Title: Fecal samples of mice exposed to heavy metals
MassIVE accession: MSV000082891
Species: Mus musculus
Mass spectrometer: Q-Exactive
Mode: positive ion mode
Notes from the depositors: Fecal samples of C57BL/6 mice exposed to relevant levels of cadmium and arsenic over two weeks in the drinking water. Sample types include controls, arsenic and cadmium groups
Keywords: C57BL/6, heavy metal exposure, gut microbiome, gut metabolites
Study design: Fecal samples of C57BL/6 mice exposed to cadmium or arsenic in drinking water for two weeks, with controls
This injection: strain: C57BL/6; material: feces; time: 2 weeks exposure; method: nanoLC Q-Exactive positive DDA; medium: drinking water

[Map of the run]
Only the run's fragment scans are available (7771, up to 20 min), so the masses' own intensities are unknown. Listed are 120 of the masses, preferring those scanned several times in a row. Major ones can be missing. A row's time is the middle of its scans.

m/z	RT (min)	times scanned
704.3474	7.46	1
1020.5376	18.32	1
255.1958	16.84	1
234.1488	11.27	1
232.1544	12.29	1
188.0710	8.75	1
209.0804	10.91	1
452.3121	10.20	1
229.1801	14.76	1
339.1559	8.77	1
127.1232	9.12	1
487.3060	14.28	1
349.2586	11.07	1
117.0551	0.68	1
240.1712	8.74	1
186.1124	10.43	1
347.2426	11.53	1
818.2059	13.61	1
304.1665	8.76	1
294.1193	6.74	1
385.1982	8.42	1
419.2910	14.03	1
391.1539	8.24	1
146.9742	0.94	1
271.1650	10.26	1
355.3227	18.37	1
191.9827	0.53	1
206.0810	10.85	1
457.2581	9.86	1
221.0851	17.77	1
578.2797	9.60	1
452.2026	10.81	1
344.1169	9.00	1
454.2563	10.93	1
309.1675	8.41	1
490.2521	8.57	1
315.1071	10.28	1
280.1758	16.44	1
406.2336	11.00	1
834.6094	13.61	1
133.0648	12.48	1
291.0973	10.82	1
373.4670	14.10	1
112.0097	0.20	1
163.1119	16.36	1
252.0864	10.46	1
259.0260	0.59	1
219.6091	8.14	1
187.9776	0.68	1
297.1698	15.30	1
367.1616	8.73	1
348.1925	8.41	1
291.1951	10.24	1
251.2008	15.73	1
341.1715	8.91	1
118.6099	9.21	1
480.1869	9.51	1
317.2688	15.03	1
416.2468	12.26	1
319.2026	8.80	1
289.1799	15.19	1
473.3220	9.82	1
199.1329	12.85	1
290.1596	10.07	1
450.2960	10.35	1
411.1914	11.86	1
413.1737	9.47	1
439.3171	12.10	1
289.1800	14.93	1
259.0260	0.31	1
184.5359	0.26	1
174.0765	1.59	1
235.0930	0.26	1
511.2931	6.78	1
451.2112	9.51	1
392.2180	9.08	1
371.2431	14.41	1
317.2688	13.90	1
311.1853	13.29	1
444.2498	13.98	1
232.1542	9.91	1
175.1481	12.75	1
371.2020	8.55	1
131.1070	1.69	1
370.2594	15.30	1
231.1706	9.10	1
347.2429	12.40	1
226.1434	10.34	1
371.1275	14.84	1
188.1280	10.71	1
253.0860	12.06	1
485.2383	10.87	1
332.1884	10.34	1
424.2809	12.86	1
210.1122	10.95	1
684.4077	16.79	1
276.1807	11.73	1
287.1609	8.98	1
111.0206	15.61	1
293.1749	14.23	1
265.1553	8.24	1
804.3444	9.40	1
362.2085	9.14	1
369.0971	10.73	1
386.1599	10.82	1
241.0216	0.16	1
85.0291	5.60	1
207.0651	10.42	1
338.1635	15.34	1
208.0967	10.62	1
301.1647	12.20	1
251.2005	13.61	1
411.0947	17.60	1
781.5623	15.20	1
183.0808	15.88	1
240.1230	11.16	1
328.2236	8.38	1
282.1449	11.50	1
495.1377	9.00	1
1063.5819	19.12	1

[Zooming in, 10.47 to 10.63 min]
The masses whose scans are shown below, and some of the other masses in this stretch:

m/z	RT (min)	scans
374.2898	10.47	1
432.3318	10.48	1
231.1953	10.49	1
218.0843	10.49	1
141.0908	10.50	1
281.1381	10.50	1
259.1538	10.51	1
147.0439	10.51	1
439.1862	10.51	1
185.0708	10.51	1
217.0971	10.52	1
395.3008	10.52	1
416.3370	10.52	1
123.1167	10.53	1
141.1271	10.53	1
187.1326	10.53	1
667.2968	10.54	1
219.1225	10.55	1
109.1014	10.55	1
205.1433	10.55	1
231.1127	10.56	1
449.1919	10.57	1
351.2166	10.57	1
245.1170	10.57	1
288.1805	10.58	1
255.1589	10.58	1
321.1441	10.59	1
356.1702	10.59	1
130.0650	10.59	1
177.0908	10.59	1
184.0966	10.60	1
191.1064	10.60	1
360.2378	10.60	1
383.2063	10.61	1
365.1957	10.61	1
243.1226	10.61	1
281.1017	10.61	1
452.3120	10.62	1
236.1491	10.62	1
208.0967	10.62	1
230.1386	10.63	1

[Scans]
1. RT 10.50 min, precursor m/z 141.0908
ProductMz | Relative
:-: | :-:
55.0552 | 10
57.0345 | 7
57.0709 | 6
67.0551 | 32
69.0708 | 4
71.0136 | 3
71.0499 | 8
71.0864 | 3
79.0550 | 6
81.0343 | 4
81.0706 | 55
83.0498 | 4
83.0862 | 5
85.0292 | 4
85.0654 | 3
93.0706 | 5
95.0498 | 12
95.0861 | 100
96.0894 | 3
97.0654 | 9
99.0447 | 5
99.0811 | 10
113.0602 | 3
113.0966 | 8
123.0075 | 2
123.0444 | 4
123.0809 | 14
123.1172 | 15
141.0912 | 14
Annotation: Likely formula C8H12O2 ([M+H]+, ion C8H13O2+). Estimated probability 0.81.
Fragment ions: m/z 141.0912 C8H13O2+ precursor; m/z 123.0809 C8H11O+ (loss of H2O); m/z 113.0966 C7H13O+ (loss of CO); m/z 99.0811 C6H11O+ (loss of C2H2O); m/z 99.0447 C5H7O2+ (loss of C3H6); m/z 97.0654 C6H9O+ (loss of C2H4O); m/z 95.0861 C7H11+ (loss of CH2O2); m/z 95.0498 C6H7O+ (loss of C2H6O); m/z 93.0706 C7H9+ (loss of CH4O2); m/z 83.0862 C6H11+ (loss of C2H2O2); m/z 83.0498 C5H7O+ (loss of C3H6O); m/z 81.0706 C6H9+ (loss of C2H4O2); m/z 79.0550 C6H7+ (loss of C2H6O2); m/z 71.0499 C4H7O+ (loss of C4H6O); m/z 69.0708 C5H9+ (loss of C3H4O2); m/z 67.0551 C5H7+ (loss of C3H6O2); m/z 57.0709 C4H9+ (loss of C4H4O2); m/z 57.0345 C3H5O+ (loss of C5H8O); m/z 55.0552 C4H7+ (loss of C4H6O2)

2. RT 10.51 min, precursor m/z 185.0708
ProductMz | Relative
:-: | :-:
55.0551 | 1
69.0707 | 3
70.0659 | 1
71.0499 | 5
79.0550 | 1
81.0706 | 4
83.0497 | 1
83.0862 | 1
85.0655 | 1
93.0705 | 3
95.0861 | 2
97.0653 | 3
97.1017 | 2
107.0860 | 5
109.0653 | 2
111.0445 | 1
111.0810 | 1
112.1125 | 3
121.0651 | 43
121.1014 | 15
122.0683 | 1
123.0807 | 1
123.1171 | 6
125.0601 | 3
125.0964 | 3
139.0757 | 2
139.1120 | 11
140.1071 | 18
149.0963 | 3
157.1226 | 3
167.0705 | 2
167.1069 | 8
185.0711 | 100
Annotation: Low-mass fragments fit 107.0860 C8H11+, 93.0705 C7H9+, 81.0706 C6H9+, 69.0707 C5H9+. Formula: undetermined. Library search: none.

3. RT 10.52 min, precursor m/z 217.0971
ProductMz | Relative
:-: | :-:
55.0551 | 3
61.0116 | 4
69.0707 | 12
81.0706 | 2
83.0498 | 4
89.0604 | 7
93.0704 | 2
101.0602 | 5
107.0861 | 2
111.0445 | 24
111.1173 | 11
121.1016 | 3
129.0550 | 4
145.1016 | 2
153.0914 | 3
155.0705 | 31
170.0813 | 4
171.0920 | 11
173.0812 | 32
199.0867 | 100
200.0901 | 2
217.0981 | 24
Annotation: Likely formula C12H12N2O2 ([M+H]+, ion C12H13N2O2+). Estimated probability 0.84.
Fragment ions: m/z 217.0981 C12H13N2O2+ precursor; m/z 199.0867 C12H11N2O+ (loss of H2O); m/z 171.0920 C11H11N2+ (loss of CH2O2); m/z 111.0445 C6H7O2+ (loss of C6H6N2); m/z 101.0602 C5H9O2+ (loss of C7H4N2); m/z 69.0707 C5H9+ (loss of C7H4N2O2)

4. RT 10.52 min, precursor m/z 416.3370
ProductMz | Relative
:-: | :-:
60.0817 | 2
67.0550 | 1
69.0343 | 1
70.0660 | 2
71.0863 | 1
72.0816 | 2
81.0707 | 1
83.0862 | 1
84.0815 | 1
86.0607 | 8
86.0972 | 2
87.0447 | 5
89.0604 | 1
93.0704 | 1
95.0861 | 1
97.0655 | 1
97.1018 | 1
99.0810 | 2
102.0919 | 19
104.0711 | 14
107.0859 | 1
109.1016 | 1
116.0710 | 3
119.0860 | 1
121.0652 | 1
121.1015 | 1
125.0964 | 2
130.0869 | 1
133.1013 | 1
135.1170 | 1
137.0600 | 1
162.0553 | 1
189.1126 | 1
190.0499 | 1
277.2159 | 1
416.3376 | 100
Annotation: Candidate ion formulas, none certain: C23H46NO5+ 0.88. Under C23H46NO5+: peaks explained: 137.0600 C8H9O2+, 125.0964 C8H13O+, 121.0652 C8H9O+, 116.0710 C5H10NO2+, 109.1016 C8H13+, 107.0859 C8H11+, 104.0711 C4H10NO2+, 102.0919 C5H12NO+, 99.0810 C6H11O+, 97.1018 C7H13+, 95.0861 C7H11+, 93.0704 C7H9+, 87.0447 C4H7O2+, 86.0972 C5H12N+, 86.0607 C4H8NO+, 84.0815 C5H10N+, 83.0862 C6H11+, 81.0707 C6H9+, 72.0816 C4H10N+, 71.0863 C5H11+, 70.0660 C4H8N+, 69.0343 C4H5O+, 67.0550 C5H7+, 60.0817 C3H10N+. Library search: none.

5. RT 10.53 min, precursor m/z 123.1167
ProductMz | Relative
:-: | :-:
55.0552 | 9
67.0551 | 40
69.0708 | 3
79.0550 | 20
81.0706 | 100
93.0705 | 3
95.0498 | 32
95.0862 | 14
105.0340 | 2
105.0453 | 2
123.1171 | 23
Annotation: The ion is C9H15+. Estimated probability 1.00.
Fragment ions: m/z 123.1171 C9H15+ precursor; m/z 95.0862 C7H11+ (loss of C2H4); m/z 81.0706 C6H9+ (loss of C3H6); m/z 79.0550 C6H7+ (loss of C3H8); m/z 67.0551 C5H7+ (loss of C4H8); m/z 55.0552 C4H7+ (loss of C5H8)

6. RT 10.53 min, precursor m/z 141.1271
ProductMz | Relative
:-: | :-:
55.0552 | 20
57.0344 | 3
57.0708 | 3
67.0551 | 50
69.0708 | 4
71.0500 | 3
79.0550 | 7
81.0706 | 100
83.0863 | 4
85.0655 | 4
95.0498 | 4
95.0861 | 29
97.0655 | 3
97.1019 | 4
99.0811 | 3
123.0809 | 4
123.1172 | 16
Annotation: The ion is C9H17O+. Estimated probability 1.00. Likely class: Organooxygen compounds.
Fragment ions: m/z 123.1172 C9H15+ (loss of H2O); m/z 95.0861 C7H11+ (loss of C2H6O); m/z 85.0655 C5H9O+ (loss of C4H8); m/z 81.0706 C6H9+ (loss of C3H8O); m/z 79.0550 C6H7+; m/z 67.0551 C5H7+ (loss of C4H10O); m/z 55.0552 C4H7+ (loss of C5H10O)

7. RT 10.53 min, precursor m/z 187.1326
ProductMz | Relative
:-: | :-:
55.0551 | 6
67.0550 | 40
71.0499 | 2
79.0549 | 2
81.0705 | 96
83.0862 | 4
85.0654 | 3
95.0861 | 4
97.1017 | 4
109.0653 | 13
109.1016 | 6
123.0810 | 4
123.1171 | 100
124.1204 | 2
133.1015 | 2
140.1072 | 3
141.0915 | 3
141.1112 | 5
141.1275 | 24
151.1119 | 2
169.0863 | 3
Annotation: Level 3: related to the [M+H]+ ion of 3-hydroxy-8-undecenoic acid, CCC=CCCCCC(O)CC(=O)O, with -CH2 (-14.0157 Da). (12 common, 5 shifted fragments) Likely C10H18O3, observed as [M+H]+. Most simply one CH2 fewer (demethylated form or lower homolog), position undetermined. The formula is firmer than the structure.
Fragment ions: m/z 151.1119 C10H15O+ (loss of 2 H2O); m/z 141.1275 C9H17O+ (loss of CH2O2); m/z 133.1015 C10H13+ (loss of 3 H2O); m/z 123.1171 C9H15+ (loss of CH2O2 + H2O); m/z 123.0810 C8H11O+; m/z 109.1016 C8H13+ (loss of C2H6O3); m/z 109.0653 C7H9O+; m/z 97.1017 C7H13+ (loss of C3H6O3); m/z 95.0861 C7H11+ (loss of C3H8O3); m/z 85.0654 C5H9O+ (loss of C5H10O2); m/z 83.0862 C6H11+ (loss of C4H8O3); m/z 81.0705 C6H9+ (loss of C4H10O3); m/z 79.0549 C6H7+; m/z 71.0499 C4H7O+ (loss of C6H12O2); m/z 67.0550 C5H7+ (loss of C5H12O3); m/z 55.0551 C4H7+ (loss of C6H12O3)

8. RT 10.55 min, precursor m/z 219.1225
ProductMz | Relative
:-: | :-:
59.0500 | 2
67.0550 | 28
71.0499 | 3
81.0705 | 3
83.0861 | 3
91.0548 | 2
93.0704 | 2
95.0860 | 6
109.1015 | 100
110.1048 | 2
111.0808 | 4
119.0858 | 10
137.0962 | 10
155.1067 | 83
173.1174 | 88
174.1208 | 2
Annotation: Likely formula C10H18O5 ([M+H]+, ion C10H19O5+). Estimated probability 1.00.
Fragment ions: m/z 173.1174 C9H17O3+ (loss of CH2O2); m/z 155.1067 C9H15O2+ (loss of CH2O2 + H2O); m/z 137.0962 C9H13O+; m/z 119.0858 C9H11+; m/z 109.1015 C8H13+ (loss of C2H6O5); m/z 95.0860 C7H11+ (loss of C3H8O5); m/z 67.0550 C5H7+ (loss of C5H12O5)
Structure candidates for C10H18O5 [M+H]+, most likely first: 2-Hydroxydecanedioic acid, O=C(O)CCCCCCCC(O)C(=O)O, p=0.44; other, p=0.56

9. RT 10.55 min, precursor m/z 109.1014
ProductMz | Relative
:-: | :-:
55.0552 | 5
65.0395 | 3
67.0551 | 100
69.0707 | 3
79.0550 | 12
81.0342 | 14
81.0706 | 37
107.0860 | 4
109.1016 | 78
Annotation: The ion is C8H13+. Estimated probability 1.00.
Fragment ions: m/z 109.1016 C8H13+ precursor; m/z 81.0706 C6H9+ (loss of C2H4); m/z 79.0550 C6H7+ (loss of C2H6); m/z 67.0551 C5H7+ (loss of C3H6); m/z 55.0552 C4H7+ (loss of C4H6)

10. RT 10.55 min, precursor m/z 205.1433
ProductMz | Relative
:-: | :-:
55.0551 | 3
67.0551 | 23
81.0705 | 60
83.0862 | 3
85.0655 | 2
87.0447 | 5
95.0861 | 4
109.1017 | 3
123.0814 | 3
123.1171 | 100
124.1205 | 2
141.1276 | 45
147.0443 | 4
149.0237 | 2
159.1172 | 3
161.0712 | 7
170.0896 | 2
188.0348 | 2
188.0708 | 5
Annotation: Likely formula C10H20O4 ([M+H]+, ion C10H21O4+). Estimated probability 0.99.
Fragment ions: m/z 141.1276 C9H17O+ (loss of CH2O2 + H2O); m/z 123.1171 C9H15+; m/z 87.0447 C4H7O2+ (loss of C6H14O2); m/z 81.0705 C6H9+; m/z 67.0551 C5H7+
Structure candidates for C10H20O4 [M+H]+, most likely first: 2,10-dihydroxydecanoic acid, O=C(O)C(O)CCCCCCCCO, p=0.16; other, p=0.84

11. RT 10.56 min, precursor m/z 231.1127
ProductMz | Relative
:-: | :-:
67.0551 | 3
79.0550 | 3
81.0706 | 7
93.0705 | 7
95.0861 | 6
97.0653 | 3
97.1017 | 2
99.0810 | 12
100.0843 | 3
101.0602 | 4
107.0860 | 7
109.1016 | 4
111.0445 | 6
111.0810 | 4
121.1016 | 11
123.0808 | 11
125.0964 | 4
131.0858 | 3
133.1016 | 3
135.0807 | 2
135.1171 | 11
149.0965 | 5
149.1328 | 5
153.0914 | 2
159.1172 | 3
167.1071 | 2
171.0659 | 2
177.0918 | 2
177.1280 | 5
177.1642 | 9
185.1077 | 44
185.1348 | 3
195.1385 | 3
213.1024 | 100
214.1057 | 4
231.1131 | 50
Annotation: Likely formula C13H14N2O2 ([M+H]+, ion C13H15N2O2+). Estimated probability 0.92.
Fragment ions: m/z 231.1131 C13H15N2O2+ precursor; m/z 213.1024 C13H13N2O+ (loss of H2O); m/z 185.1077 C12H13N2+ (loss of CH2O2); m/z 149.0965 C10H13O+ (loss of C3H2N2O); m/z 135.1171 C10H15+ (loss of C3N2O2); m/z 123.0808 C8H11O+ (loss of C5H4N2O); m/z 121.1016 C9H13+ (loss of C4H2N2O2); m/z 111.0810 C7H11O+ (loss of C6H4N2O); m/z 111.0445 C6H7O2+ (loss of C7H8N2); m/z 107.0860 C8H11+ (loss of C5H4N2O2); m/z 99.0810 C6H11O+ (loss of C7H4N2O); m/z 95.0861 C7H11+ (loss of C6H4N2O2); m/z 93.0705 C7H9+ (loss of C6H6N2O2); m/z 81.0706 C6H9+ (loss of C7H6N2O2)

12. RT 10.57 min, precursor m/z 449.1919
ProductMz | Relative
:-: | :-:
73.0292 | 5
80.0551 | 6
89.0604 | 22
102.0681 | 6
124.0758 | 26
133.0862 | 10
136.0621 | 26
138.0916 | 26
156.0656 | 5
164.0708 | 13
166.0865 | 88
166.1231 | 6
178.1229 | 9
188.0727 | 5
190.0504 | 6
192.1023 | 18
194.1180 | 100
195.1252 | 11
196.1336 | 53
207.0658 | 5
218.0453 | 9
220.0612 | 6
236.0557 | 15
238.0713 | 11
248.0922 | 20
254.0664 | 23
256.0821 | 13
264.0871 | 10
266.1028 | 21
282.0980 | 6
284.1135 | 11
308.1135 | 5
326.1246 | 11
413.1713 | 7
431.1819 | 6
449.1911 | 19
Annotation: Candidate ion formulas, none certain: C22H29N2O8+ 0.75. The first would be C22H28N2O8 as [M+H]+. Under C22H29N2O8+: fragments: 431.1819 C22H27N2O7+, 413.1713 C22H25N2O6+, 326.1246 C15H20NO7+, 308.1135 C15H18NO6+, 284.1135 C13H18NO6+, 282.0980 C13H16NO6+, 266.1028 C13H16NO5+, 264.0871 C13H14NO5+, 256.0821 C11H14NO6+, 254.0664 C11H12NO6+, 248.0922 C13H14NO4+, 238.0713 C11H12NO5+, 236.0557 C11H10NO5+, 220.0612 C11H10NO4+, 218.0453 C11H8NO4+, 207.0658 C11H11O4+, 196.1336 C11H18NO2+, 194.1180 C11H16NO2+, 192.1023 C11H14NO2+, 190.0504 C10H8NO3+, 178.1229 C11H16NO+, 166.1231 C10H16NO+, 166.0865 C9H12NO2+, 164.0708 C9H10NO2+, 156.0656 C7H10NO3+, 138.0916 C8H12NO+, 133.0862 C6H13O3+, 124.0758 C7H10NO+, 89.0604 C4H9O2+, 73.0292 C3H5O2+. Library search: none.

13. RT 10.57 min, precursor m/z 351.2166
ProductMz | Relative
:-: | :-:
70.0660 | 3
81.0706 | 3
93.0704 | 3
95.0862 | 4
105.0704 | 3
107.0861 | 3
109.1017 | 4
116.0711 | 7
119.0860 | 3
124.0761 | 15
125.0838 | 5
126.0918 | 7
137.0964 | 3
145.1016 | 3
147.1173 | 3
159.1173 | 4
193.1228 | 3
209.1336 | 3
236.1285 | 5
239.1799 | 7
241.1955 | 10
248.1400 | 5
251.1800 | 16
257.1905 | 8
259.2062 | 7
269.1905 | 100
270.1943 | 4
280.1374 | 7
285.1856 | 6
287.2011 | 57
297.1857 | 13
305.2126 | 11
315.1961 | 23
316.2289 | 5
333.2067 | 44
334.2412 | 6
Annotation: Likely formula C20H30O5 ([M+H]+, ion C20H31O5+). Estimated probability 0.97. Likely class: Prenol lipids.
Fragment ions: m/z 333.2067 C20H29O4+ (loss of H2O); m/z 315.1961 C20H27O3+ (loss of 2 H2O); m/z 305.2126 C19H29O3+ (loss of CH2O2); m/z 297.1857 C20H25O2+ (loss of 3 H2O); m/z 287.2011 C19H27O2+ (loss of CH2O2 + H2O); m/z 285.1856 C19H25O2+; m/z 269.1905 C19H25O+; m/z 259.2062 C18H27O+ (loss of C2H4O4); m/z 257.1905 C18H25O+ (loss of C2H6O4); m/z 251.1800 C19H23+; m/z 241.1955 C18H25+ (loss of C2H6O5); m/z 239.1799 C18H23+; m/z 95.0862 C7H11+

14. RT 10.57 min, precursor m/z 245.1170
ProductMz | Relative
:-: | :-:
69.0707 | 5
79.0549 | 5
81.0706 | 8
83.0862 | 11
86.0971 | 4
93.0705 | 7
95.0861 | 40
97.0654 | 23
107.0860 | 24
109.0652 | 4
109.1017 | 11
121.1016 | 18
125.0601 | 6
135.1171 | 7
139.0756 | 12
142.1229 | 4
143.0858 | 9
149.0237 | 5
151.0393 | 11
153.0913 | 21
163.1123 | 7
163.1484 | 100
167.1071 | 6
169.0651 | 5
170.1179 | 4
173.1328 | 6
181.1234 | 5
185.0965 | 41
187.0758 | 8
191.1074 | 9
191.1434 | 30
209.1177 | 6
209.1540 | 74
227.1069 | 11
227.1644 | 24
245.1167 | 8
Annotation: Tentative composition C15H17O3+. Another ion of the same compound would help confirm this. Much of the strong signal is not assigned to this ion.

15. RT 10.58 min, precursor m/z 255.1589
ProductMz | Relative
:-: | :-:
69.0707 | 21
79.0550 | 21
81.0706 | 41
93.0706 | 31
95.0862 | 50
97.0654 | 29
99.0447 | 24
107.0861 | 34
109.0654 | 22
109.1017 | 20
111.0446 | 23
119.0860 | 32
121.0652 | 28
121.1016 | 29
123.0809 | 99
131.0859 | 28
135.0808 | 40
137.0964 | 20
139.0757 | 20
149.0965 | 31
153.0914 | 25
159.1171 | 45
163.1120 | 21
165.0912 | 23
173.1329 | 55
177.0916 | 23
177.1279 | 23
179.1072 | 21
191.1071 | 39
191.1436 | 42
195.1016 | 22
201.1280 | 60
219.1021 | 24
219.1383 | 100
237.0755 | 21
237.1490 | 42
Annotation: Likely formula C14H22O4 ([M+H]+, ion C14H23O4+). Estimated probability 0.92.
Fragment ions: m/z 237.1490 C14H21O3+ (loss of H2O); m/z 219.1383 C14H19O2+ (loss of 2 H2O); m/z 201.1280 C14H17O+ (loss of 3 H2O); m/z 195.1016 C11H15O3+ (loss of C3H8O); m/z 191.1436 C13H19O+ (loss of CH2O2 + H2O); m/z 191.1071 C12H15O2+; m/z 179.1072 C11H15O2+ (loss of C3H8O2); m/z 177.1279 C12H17O+ (loss of C2H6O3); m/z 177.0916 C11H13O2+; m/z 173.1329 C13H17+; m/z 165.0912 C10H13O2+ (loss of C4H10O2); m/z 163.1120 C11H15O+ (loss of C3H8O3); m/z 159.1171 C12H15+; m/z 153.0914 C9H13O2+ (loss of C5H10O2); m/z 149.0965 C10H13O+ (loss of C4H10O3); m/z 139.0757 C8H11O2+ (loss of C6H12O2); m/z 137.0964 C9H13O+ (loss of C5H10O3); m/z 135.0808 C9H11O+ (loss of C5H12O3); m/z 131.0859 C10H11+; m/z 123.0809 C8H11O+ (loss of C6H12O3); m/z 121.1016 C9H13+ (loss of C5H10O4); m/z 121.0652 C8H9O+ (loss of C6H14O3); m/z 119.0860 C9H11+ (loss of C5H12O4); m/z 111.0446 C6H7O2+ (loss of C8H16O2); m/z 109.1017 C8H13+ (loss of C6H10O4); m/z 109.0654 C7H9O+ (loss of C7H14O3); m/z 107.0861 C8H11+ (loss of C6H12O4); m/z 99.0447 C5H7O2+ (loss of C9H16O2); m/z 97.0654 C6H9O+ (loss of C8H14O3); m/z 95.0862 C7H11+ (loss of C7H12O4); m/z 93.0706 C7H9+ (loss of C7H14O4); m/z 81.0706 C6H9+ (loss of C8H14O4); m/z 79.0550 C6H7+ (loss of C8H16O4); m/z 69.0707 C5H9+ (loss of C9H14O4)

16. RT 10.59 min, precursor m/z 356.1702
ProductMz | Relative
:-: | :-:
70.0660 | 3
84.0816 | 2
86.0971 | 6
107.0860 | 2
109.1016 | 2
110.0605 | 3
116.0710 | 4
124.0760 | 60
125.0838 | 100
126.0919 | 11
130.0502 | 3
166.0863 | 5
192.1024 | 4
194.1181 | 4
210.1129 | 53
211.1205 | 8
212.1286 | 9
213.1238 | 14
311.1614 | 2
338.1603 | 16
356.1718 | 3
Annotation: The ion is C17H26NO7+. Estimated probability 0.97.
Fragment ions: m/z 356.1718 C17H26NO7+ precursor; m/z 338.1603 C17H24NO6+ (loss of H2O); m/z 212.1286 C11H18NO3+ (loss of C6H8O4); m/z 210.1129 C11H16NO3+ (loss of C6H10O4); m/z 194.1181 C11H16NO2+ (loss of C6H10O5); m/z 192.1024 C11H14NO2+ (loss of C6H12O5); m/z 166.0863 C9H12NO2+ (loss of C8H14O5); m/z 126.0919 C7H12NO+; m/z 124.0760 C7H10NO+; m/z 86.0971 C5H12N+

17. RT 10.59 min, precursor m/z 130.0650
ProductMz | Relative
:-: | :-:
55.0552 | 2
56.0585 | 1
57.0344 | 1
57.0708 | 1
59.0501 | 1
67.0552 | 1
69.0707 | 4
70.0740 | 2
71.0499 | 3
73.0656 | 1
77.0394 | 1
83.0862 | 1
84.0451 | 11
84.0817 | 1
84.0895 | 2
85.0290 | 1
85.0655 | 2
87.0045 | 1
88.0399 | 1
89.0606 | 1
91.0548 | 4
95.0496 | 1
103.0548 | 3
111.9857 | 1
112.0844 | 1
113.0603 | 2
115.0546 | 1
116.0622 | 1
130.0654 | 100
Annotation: Tentative composition C9H8N+.

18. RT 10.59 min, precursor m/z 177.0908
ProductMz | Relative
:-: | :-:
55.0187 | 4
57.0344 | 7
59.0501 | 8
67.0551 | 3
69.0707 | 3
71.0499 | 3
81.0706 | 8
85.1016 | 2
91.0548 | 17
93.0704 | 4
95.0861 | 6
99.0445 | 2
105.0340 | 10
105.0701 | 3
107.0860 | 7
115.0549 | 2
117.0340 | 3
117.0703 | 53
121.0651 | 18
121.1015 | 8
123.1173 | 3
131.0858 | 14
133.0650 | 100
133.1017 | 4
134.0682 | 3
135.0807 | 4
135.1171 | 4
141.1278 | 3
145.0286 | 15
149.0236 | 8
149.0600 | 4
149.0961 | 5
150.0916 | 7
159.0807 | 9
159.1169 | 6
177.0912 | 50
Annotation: The ion is C11H13O2+. Estimated probability 0.95.
Fragment ions: m/z 177.0912 C11H13O2+ precursor; m/z 159.0807 C11H11O+ (loss of H2O); m/z 149.0961 C10H13O+ (loss of CO); m/z 149.0600 C9H9O2+ (loss of C2H4); m/z 133.0650 C9H9O+ (loss of C2H4O); m/z 131.0858 C10H11+ (loss of CH2O2); m/z 121.1015 C9H13+ (loss of C2O2); m/z 121.0651 C8H9O+ (loss of C3H4O); m/z 117.0703 C9H9+ (loss of C2H4O2); m/z 107.0860 C8H11+ (loss of C3H2O2); m/z 105.0340 C7H5O+ (loss of C4H8O); m/z 95.0861 C7H11+ (loss of C4H2O2); m/z 93.0704 C7H9+ (loss of C4H4O2); m/z 91.0548 C7H7+ (loss of C4H6O2); m/z 81.0706 C6H9+ (loss of C5H4O2); m/z 59.0501 C3H7O+ (loss of C8H6O); m/z 57.0344 C3H5O+ (loss of C8H8O); m/z 55.0187 C3H3O+ (loss of C8H10O)

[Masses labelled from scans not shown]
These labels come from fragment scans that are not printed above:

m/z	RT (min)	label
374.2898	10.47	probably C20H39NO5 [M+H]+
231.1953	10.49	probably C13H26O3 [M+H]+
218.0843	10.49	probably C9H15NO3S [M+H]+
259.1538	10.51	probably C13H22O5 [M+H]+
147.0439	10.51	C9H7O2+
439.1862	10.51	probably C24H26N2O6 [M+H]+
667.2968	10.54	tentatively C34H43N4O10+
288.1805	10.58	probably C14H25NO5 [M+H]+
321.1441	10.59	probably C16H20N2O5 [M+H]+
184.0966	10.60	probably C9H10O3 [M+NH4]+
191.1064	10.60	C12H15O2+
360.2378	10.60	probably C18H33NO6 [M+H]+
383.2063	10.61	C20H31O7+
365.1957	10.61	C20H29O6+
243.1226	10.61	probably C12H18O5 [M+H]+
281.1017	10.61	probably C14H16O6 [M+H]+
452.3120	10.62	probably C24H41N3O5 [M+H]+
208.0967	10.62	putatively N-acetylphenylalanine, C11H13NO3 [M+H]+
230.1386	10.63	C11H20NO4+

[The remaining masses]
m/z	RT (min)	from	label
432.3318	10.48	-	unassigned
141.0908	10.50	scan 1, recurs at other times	probably C8H12O2 [M+H]+ (perhaps background, or a peak's tail)
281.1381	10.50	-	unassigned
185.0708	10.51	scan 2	unassigned
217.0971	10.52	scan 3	probably C12H12N2O2 [M+H]+
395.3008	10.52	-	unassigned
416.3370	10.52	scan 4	unassigned
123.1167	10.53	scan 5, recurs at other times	C9H15+ (perhaps background, or a peak's tail)
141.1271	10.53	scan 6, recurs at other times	C9H17O+ (perhaps background, or a peak's tail)
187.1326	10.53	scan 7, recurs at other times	probably C10H18O3 [M+H]+ (perhaps background, or a peak's tail)
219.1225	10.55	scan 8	probably C10H18O5 [M+H]+
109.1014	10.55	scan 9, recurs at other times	C8H13+ (perhaps background, or a peak's tail)
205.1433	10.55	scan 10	probably C10H20O4 [M+H]+
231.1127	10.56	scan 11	probably C13H14N2O2 [M+H]+
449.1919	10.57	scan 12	unassigned
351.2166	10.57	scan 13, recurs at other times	probably C20H30O5 [M+H]+ (perhaps background, or a peak's tail)
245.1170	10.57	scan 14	tentatively C15H17O3+ (the spectrum may be mixed)
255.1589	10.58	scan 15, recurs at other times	probably C14H22O4 [M+H]+ (perhaps background, or a peak's tail)
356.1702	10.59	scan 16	C17H26NO7+
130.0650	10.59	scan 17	tentatively C9H8N+
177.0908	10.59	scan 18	C11H13O2+
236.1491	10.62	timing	probably [M+NH4]+ of the molecule that gives 219.1225 (C10H18O5)

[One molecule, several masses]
- At 10.55 min, 2 masses probably come from one molecule, C10H18O5: 219.1225 [M+H]+ and 236.1491 [M+NH4]+.